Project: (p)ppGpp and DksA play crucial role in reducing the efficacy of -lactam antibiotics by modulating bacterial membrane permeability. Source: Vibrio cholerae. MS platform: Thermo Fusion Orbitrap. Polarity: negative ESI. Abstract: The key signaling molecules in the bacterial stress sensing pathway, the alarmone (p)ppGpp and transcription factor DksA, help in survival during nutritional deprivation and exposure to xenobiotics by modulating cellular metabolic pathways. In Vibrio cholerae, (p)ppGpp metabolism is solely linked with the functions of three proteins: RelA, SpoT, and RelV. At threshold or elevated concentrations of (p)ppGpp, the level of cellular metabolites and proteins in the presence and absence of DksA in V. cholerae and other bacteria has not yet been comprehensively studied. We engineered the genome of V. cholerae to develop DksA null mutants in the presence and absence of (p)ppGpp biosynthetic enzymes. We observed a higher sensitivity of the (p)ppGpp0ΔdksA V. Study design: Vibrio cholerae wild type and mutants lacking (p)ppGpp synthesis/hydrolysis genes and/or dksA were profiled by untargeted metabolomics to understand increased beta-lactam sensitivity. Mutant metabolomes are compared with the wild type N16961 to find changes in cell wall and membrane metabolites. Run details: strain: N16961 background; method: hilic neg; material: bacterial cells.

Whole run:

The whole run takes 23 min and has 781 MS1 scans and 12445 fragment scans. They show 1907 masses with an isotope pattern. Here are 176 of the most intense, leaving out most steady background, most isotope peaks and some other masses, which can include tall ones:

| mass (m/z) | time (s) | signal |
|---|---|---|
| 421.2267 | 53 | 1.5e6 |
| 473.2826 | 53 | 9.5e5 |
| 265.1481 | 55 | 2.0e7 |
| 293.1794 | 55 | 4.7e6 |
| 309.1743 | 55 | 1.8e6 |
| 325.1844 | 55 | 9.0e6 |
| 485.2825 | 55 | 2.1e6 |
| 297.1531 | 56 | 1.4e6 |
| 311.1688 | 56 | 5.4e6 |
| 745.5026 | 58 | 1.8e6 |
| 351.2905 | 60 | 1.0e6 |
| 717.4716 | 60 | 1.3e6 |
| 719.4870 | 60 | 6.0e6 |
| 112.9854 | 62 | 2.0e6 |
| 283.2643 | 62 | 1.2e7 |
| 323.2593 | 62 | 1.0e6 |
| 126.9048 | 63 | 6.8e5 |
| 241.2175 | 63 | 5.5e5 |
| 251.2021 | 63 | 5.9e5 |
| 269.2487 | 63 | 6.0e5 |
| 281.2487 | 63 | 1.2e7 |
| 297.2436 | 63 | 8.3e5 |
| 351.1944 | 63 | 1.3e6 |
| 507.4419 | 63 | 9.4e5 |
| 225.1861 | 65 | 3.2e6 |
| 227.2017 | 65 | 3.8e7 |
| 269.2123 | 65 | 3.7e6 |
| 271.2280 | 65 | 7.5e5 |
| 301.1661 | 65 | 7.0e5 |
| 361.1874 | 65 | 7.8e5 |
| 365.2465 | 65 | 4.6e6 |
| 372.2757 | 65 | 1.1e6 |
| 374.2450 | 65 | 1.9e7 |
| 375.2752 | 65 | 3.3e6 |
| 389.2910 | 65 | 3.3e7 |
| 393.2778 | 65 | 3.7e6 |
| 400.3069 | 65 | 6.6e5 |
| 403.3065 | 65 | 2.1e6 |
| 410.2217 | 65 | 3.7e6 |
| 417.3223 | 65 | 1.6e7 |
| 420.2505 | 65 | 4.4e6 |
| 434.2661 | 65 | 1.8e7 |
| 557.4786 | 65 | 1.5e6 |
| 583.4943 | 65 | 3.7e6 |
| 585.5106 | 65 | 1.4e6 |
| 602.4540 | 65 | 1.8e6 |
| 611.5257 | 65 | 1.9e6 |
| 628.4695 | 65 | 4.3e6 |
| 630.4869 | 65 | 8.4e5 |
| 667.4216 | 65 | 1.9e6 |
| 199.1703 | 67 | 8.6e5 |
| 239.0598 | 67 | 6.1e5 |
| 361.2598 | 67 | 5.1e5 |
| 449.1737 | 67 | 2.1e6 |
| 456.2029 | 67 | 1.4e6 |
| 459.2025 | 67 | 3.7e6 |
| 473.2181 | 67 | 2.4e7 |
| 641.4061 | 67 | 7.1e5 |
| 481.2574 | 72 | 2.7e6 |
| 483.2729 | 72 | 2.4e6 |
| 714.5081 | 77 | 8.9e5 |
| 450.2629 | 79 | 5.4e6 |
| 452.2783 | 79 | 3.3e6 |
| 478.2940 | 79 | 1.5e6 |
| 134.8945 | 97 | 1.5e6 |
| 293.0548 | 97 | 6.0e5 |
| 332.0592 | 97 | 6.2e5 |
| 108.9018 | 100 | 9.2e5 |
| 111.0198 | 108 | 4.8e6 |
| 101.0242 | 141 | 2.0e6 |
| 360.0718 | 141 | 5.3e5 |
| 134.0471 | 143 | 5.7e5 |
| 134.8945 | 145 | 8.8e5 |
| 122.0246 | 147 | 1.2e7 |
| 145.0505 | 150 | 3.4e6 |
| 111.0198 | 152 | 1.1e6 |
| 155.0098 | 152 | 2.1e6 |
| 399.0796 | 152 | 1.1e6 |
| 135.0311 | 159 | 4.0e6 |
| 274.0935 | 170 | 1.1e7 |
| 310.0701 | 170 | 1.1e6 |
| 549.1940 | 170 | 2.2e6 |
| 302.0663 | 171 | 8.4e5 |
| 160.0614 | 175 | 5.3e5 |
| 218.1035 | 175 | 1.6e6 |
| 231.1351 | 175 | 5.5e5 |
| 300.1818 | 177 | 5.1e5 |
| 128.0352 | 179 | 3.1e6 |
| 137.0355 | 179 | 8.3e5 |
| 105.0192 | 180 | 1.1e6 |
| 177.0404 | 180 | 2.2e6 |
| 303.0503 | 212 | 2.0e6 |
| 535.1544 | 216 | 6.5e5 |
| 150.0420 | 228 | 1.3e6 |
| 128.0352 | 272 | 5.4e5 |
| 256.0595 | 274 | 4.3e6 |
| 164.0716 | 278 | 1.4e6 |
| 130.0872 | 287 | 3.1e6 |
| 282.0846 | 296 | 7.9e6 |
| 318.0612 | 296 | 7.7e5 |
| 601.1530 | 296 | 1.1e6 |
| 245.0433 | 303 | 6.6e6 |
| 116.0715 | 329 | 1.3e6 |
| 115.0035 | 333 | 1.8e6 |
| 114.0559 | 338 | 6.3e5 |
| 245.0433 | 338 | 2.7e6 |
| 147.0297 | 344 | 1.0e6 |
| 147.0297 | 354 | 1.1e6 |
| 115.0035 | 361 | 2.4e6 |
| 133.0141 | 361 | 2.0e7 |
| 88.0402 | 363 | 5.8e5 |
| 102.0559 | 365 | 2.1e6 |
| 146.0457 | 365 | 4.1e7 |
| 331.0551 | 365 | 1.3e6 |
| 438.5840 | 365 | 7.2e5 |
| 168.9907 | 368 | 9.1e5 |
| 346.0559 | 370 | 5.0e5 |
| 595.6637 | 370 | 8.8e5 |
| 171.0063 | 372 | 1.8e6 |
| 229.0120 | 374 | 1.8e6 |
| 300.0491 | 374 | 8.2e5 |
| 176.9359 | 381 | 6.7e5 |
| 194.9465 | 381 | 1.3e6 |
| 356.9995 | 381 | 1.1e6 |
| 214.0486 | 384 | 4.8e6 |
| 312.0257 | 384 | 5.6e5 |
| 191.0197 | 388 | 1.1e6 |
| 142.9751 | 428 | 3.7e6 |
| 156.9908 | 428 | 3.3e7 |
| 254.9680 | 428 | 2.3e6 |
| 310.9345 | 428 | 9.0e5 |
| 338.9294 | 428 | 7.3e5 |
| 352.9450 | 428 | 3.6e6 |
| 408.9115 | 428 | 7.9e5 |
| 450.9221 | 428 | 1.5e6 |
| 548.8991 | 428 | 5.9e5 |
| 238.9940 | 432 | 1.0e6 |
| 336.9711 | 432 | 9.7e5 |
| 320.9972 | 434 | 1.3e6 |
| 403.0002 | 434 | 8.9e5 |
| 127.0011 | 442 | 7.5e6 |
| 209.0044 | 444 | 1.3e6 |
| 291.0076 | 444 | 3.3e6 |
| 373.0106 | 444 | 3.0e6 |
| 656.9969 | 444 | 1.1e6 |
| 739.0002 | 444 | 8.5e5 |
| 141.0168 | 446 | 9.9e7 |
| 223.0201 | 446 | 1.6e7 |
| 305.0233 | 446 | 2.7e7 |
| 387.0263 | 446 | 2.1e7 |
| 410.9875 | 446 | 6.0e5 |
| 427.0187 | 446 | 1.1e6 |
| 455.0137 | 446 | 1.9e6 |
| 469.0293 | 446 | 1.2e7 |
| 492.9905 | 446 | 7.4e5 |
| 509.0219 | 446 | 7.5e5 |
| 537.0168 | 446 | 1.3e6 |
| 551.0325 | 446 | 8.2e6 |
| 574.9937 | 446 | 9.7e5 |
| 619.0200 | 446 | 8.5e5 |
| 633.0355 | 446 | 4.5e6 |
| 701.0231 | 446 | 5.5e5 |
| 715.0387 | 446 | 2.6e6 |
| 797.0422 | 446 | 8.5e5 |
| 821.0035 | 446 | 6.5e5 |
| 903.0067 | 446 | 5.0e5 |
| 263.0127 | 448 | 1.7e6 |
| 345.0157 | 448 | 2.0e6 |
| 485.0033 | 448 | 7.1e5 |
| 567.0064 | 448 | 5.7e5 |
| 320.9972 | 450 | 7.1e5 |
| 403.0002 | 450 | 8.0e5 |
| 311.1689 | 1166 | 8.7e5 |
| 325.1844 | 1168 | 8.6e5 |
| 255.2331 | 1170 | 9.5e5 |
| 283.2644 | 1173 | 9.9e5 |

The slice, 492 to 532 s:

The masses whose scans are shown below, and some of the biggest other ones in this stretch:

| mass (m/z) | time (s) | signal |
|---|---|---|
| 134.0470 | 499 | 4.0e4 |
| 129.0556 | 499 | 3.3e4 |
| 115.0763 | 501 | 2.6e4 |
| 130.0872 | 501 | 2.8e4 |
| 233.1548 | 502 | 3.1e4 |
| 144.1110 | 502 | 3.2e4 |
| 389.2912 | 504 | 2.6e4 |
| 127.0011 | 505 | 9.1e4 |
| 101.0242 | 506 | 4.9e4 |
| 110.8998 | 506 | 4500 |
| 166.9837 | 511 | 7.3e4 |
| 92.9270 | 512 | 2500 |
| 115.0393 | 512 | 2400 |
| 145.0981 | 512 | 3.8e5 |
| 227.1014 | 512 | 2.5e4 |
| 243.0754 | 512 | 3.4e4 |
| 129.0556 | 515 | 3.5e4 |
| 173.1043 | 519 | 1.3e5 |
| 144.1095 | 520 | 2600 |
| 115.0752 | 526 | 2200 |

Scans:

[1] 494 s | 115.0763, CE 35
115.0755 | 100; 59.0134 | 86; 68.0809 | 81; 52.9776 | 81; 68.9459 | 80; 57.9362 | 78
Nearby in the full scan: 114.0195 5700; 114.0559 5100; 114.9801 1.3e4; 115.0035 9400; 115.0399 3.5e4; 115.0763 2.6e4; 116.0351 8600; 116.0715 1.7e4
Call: Ion formula probably C6H11O2-. Some main peaks are unassigned, so the spectrum may be mixed. The spectrum may be mixed.

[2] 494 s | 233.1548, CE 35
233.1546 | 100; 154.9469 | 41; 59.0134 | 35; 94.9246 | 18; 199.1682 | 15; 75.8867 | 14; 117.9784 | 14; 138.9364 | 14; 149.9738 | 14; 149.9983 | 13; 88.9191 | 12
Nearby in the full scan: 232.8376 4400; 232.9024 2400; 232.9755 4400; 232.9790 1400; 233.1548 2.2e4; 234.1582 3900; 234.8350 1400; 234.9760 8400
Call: Ion formula probably C15H21O2-. A better scan would help confirm this. Some main peaks are unassigned, so the spectrum may be mixed.

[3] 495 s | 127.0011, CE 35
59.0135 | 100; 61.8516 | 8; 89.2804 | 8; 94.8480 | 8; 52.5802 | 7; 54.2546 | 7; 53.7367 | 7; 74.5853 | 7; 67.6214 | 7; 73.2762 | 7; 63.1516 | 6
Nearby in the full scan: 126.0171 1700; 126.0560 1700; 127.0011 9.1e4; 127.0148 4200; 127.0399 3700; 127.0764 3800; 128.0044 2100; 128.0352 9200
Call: Ion formula probably C3H4NaO4-. This ion alone may not settle the call. Estimated probability 0.86.
Assigned peaks:
  59.0135 C2H3O2- (CHNaO2 lost)

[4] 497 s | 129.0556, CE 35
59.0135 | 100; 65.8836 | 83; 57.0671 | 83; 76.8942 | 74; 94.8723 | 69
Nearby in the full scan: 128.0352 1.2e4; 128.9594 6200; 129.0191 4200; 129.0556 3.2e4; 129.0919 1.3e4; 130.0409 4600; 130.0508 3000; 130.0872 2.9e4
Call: Ion formula C6H9O3-; adduct and structure open. Some main peaks are unassigned, so the spectrum may be mixed.

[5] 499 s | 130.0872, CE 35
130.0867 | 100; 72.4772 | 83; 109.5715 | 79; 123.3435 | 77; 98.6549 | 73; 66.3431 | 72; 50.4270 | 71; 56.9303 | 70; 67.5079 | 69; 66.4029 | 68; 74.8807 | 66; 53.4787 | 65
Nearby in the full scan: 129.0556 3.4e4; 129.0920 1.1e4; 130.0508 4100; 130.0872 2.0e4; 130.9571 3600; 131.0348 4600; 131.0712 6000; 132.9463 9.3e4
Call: Ion formula probably C6H12NO2-. A better scan would help confirm this. Some main peaks are unassigned, so the spectrum may be mixed.

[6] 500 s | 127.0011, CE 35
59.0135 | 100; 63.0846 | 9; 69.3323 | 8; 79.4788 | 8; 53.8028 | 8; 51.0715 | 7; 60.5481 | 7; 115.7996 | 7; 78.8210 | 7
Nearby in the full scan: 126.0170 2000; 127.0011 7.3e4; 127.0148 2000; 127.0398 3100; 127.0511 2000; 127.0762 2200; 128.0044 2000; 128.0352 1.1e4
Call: Ion formula probably C3H4NaO4-. This ion alone may not settle the call. Estimated probability 0.85.
Assigned peaks:
  59.0135 C2H3O2- (CHNaO2 lost)

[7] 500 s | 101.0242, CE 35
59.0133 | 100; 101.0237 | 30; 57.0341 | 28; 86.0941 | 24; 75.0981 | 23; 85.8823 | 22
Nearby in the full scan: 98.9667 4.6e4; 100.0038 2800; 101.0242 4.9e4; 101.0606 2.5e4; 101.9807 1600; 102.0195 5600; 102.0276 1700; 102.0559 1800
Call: C4H5O3-; most likely C4H6O3 as [M-H]-. No structure assigned. Estimated probability 0.72.
Assigned peaks:
  101.0237 C4H5O3- (precursor)
  59.0133 C2H3O2- (C2H2O lost)
  57.0341 C3H5O- (CO2 lost)
Structure candidates for C4H6O3 [M-H]-, most likely first:
  3,3-dihydroxycyclobutan-1-one, O=C1CC(O)(O)C1 (5%)
  Acetic anhydride, CC(=O)OC(C)=O (4%)
  1-hydroxyethenyl acetate, C=C(O)OC(C)=O (3%)
  something else (88%)

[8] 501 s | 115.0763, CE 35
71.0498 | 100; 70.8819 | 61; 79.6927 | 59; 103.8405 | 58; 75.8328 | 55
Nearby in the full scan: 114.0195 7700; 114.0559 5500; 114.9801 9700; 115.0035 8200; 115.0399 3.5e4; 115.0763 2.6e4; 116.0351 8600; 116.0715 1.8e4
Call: Ion formula probably C6H11O2-. Some main peaks are unassigned, so the spectrum may be mixed. The spectrum may be mixed.

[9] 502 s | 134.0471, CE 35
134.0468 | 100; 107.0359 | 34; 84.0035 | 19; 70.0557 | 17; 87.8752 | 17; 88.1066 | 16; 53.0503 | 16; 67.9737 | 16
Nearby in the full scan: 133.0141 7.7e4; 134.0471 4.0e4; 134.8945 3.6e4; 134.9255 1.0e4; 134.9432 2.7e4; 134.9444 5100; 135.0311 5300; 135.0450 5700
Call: Ion formula C5H4N5-; adduct and structure open.

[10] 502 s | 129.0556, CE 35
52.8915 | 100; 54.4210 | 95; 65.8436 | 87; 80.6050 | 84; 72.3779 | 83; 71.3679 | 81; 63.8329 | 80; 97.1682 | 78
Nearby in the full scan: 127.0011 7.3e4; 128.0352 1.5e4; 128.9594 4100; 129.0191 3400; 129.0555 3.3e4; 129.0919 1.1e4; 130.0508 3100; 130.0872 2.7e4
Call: Ion formula C6H9O3-; adduct and structure open. A better scan would help confirm this. Some main peaks are unassigned, so the spectrum may be mixed.

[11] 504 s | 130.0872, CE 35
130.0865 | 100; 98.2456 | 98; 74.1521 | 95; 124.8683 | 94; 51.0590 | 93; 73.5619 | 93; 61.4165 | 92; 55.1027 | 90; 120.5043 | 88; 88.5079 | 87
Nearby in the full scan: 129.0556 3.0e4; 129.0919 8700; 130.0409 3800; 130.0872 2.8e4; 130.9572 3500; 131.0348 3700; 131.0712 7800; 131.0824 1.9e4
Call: Ion formula probably C6H12NO2-. A better scan would help confirm this. Some main peaks are unassigned, so the spectrum may be mixed.

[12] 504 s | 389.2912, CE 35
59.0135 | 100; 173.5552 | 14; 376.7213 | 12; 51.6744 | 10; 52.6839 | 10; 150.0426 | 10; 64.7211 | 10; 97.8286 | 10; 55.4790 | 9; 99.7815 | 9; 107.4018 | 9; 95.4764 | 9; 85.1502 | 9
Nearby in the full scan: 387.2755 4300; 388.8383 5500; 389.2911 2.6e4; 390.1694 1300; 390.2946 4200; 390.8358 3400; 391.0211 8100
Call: Ion formula C21H41O6-; adduct and structure open. Estimated probability 0.92.
Assigned peaks:
  59.0135 C2H3O2-

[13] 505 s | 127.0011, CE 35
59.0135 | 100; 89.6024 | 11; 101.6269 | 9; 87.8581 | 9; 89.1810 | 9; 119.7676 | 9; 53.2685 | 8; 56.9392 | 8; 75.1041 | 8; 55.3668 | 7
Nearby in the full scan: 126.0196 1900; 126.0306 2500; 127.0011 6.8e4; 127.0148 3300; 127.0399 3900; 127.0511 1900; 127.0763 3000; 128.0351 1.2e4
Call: Ion formula probably C3H4NaO4-. This ion alone may not settle the call. Estimated probability 0.85.
Assigned peaks:
  59.0135 C2H3O2- (CHNaO2 lost)

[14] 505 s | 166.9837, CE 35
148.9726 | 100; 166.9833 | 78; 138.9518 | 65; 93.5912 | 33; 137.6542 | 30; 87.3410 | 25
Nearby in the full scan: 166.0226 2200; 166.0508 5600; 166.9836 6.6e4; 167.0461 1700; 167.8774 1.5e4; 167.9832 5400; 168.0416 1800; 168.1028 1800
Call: Likely inorganic or metal-containing ion. A better scan would help confirm this. Estimated probability 0.78.

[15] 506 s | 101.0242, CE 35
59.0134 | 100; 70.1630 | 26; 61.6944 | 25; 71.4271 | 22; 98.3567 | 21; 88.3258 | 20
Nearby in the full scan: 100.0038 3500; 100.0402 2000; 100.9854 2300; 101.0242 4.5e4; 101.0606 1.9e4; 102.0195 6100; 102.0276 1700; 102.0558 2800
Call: Ion formula C4H5O3-; adduct and structure open. A better scan would help confirm this. Some main peaks are unassigned, so the spectrum may be mixed.

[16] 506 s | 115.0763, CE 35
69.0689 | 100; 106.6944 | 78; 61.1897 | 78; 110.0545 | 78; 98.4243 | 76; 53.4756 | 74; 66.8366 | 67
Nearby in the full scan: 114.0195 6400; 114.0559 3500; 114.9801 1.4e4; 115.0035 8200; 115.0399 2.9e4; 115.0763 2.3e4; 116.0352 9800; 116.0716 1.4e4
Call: Ion formula probably C6H11O2-. A better scan would help confirm this. Some main peaks are unassigned, so the spectrum may be mixed. The spectrum may be mixed.

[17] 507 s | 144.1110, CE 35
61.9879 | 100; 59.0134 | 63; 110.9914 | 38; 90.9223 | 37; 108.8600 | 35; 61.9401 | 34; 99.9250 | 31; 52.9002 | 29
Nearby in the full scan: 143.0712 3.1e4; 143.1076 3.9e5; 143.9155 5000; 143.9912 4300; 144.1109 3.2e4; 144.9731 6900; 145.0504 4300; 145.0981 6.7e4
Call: Ion formula C8H15O2-; adduct and structure open. What was isolated is the M+1 isotope of that ion.

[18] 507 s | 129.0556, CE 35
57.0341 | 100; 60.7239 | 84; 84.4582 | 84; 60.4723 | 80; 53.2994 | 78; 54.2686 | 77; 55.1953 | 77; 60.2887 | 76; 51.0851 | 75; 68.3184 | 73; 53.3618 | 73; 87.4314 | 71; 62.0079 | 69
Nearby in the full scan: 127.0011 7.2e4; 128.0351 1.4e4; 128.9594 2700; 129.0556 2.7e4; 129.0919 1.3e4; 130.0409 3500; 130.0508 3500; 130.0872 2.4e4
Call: Ion formula C6H9O3-; adduct and structure open. A better scan would help confirm this. Some main peaks are unassigned, so the spectrum may be mixed.

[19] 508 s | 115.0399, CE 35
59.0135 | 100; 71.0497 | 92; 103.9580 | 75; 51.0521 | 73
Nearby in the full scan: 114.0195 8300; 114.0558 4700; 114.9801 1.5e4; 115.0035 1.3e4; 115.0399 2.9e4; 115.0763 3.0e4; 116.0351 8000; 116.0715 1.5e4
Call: C5H7O3-; most likely C5H8O3 as [M-H]-. No structure assigned. Estimated probability 0.74. The spectrum may be mixed.
Assigned peaks:
  71.0497 C4H7O- (CO2 lost)
  59.0135 C2H3O2- (C3H4O lost)
Structure candidates for C5H8O3 [M-H]-, most likely first:
  5-oxopentanoate, O=CCCCC(=O)O (25%)
  2-(1-hydroxycyclopropyl)acetic acid, O=C(O)CC1(O)CC1 (9%)
  3-Oxopentanoic acid, CCC(=O)CC(=O)O (7%)
  alpha-Ketoisovaleric acid, CC(C)C(=O)C(=O)O (3%)
  5-hydroxypent-4-enoic acid, O=C(O)CCC=CO (in silico) (3%)
  something else (53%)

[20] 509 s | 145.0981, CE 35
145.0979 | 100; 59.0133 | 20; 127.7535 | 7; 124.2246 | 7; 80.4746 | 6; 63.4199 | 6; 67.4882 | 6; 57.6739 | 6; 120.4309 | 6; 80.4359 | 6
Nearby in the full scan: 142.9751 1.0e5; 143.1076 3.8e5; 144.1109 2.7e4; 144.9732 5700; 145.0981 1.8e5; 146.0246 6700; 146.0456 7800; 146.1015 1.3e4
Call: Ion formula C6H13N2O2-; adduct and structure open. A better scan would help confirm this.

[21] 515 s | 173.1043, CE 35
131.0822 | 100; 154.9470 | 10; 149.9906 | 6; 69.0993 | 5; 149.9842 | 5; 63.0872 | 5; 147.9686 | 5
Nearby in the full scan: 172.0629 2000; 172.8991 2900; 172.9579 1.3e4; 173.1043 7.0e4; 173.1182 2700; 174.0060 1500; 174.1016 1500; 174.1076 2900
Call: C6H13N4O2-; most likely C6H14N4O2 as [M-H]-. No structure assigned. Estimated probability 0.94.
Assigned peaks:
  131.0822 C5H11N2O2- (CH2N2 lost)
Structure candidates for C6H14N4O2 [M-H]-, most likely first:
  Arginine, NC(N)=NCCCC(N)C(=O)O (13%)
  something else (87%)

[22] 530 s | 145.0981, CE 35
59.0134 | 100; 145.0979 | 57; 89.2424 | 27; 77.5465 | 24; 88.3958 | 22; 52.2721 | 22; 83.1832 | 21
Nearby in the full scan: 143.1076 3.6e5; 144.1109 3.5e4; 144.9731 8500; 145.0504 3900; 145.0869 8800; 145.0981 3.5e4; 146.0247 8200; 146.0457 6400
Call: Ion formula C6H13N2O2-; adduct and structure open. A better scan would help confirm this.

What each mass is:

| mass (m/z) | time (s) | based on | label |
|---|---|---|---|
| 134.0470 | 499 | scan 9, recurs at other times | probably C5H4N5- (perhaps background, or a peak's tail) |
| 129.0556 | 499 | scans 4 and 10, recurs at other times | probably C6H9O3- (the spectrum may be mixed) (perhaps background, or a peak's tail) |
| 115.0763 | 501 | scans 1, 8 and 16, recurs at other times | tentatively C6H11O2- (the spectrum may be mixed) (perhaps background, or a peak's tail) |
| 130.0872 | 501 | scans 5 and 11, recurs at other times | tentatively C6H12NO2- (the spectrum may be mixed) (perhaps background, or a peak's tail) |
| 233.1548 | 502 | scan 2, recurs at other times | tentatively C15H21O2- (the spectrum may be mixed) (perhaps background, or a peak's tail) |
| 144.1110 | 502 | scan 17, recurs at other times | perhaps an isotope peak of C8H15O2- (perhaps background, or a peak's tail) |
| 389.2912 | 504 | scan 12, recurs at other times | C21H41O6- (perhaps background, or a peak's tail) |
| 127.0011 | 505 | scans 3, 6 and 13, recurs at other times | tentatively C3H4NaO4- (perhaps background, or a peak's tail) |
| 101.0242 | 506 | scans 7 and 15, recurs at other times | probably C4H6O3 [M-H]- (perhaps background, or a peak's tail) |
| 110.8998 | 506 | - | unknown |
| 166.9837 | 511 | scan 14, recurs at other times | probably an inorganic or metal-containing ion (perhaps background, or a peak's tail) |
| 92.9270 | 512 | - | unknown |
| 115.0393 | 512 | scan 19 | probably C5H8O3 [M-H]- (the spectrum may be mixed) |
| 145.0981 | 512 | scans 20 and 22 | probably C6H13N2O2- |
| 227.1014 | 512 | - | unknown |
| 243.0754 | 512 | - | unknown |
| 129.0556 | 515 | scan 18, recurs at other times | probably C6H9O3- (the spectrum may be mixed) (perhaps background, or a peak's tail) |
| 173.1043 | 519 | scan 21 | probably C6H14N4O2 [M-H]- |
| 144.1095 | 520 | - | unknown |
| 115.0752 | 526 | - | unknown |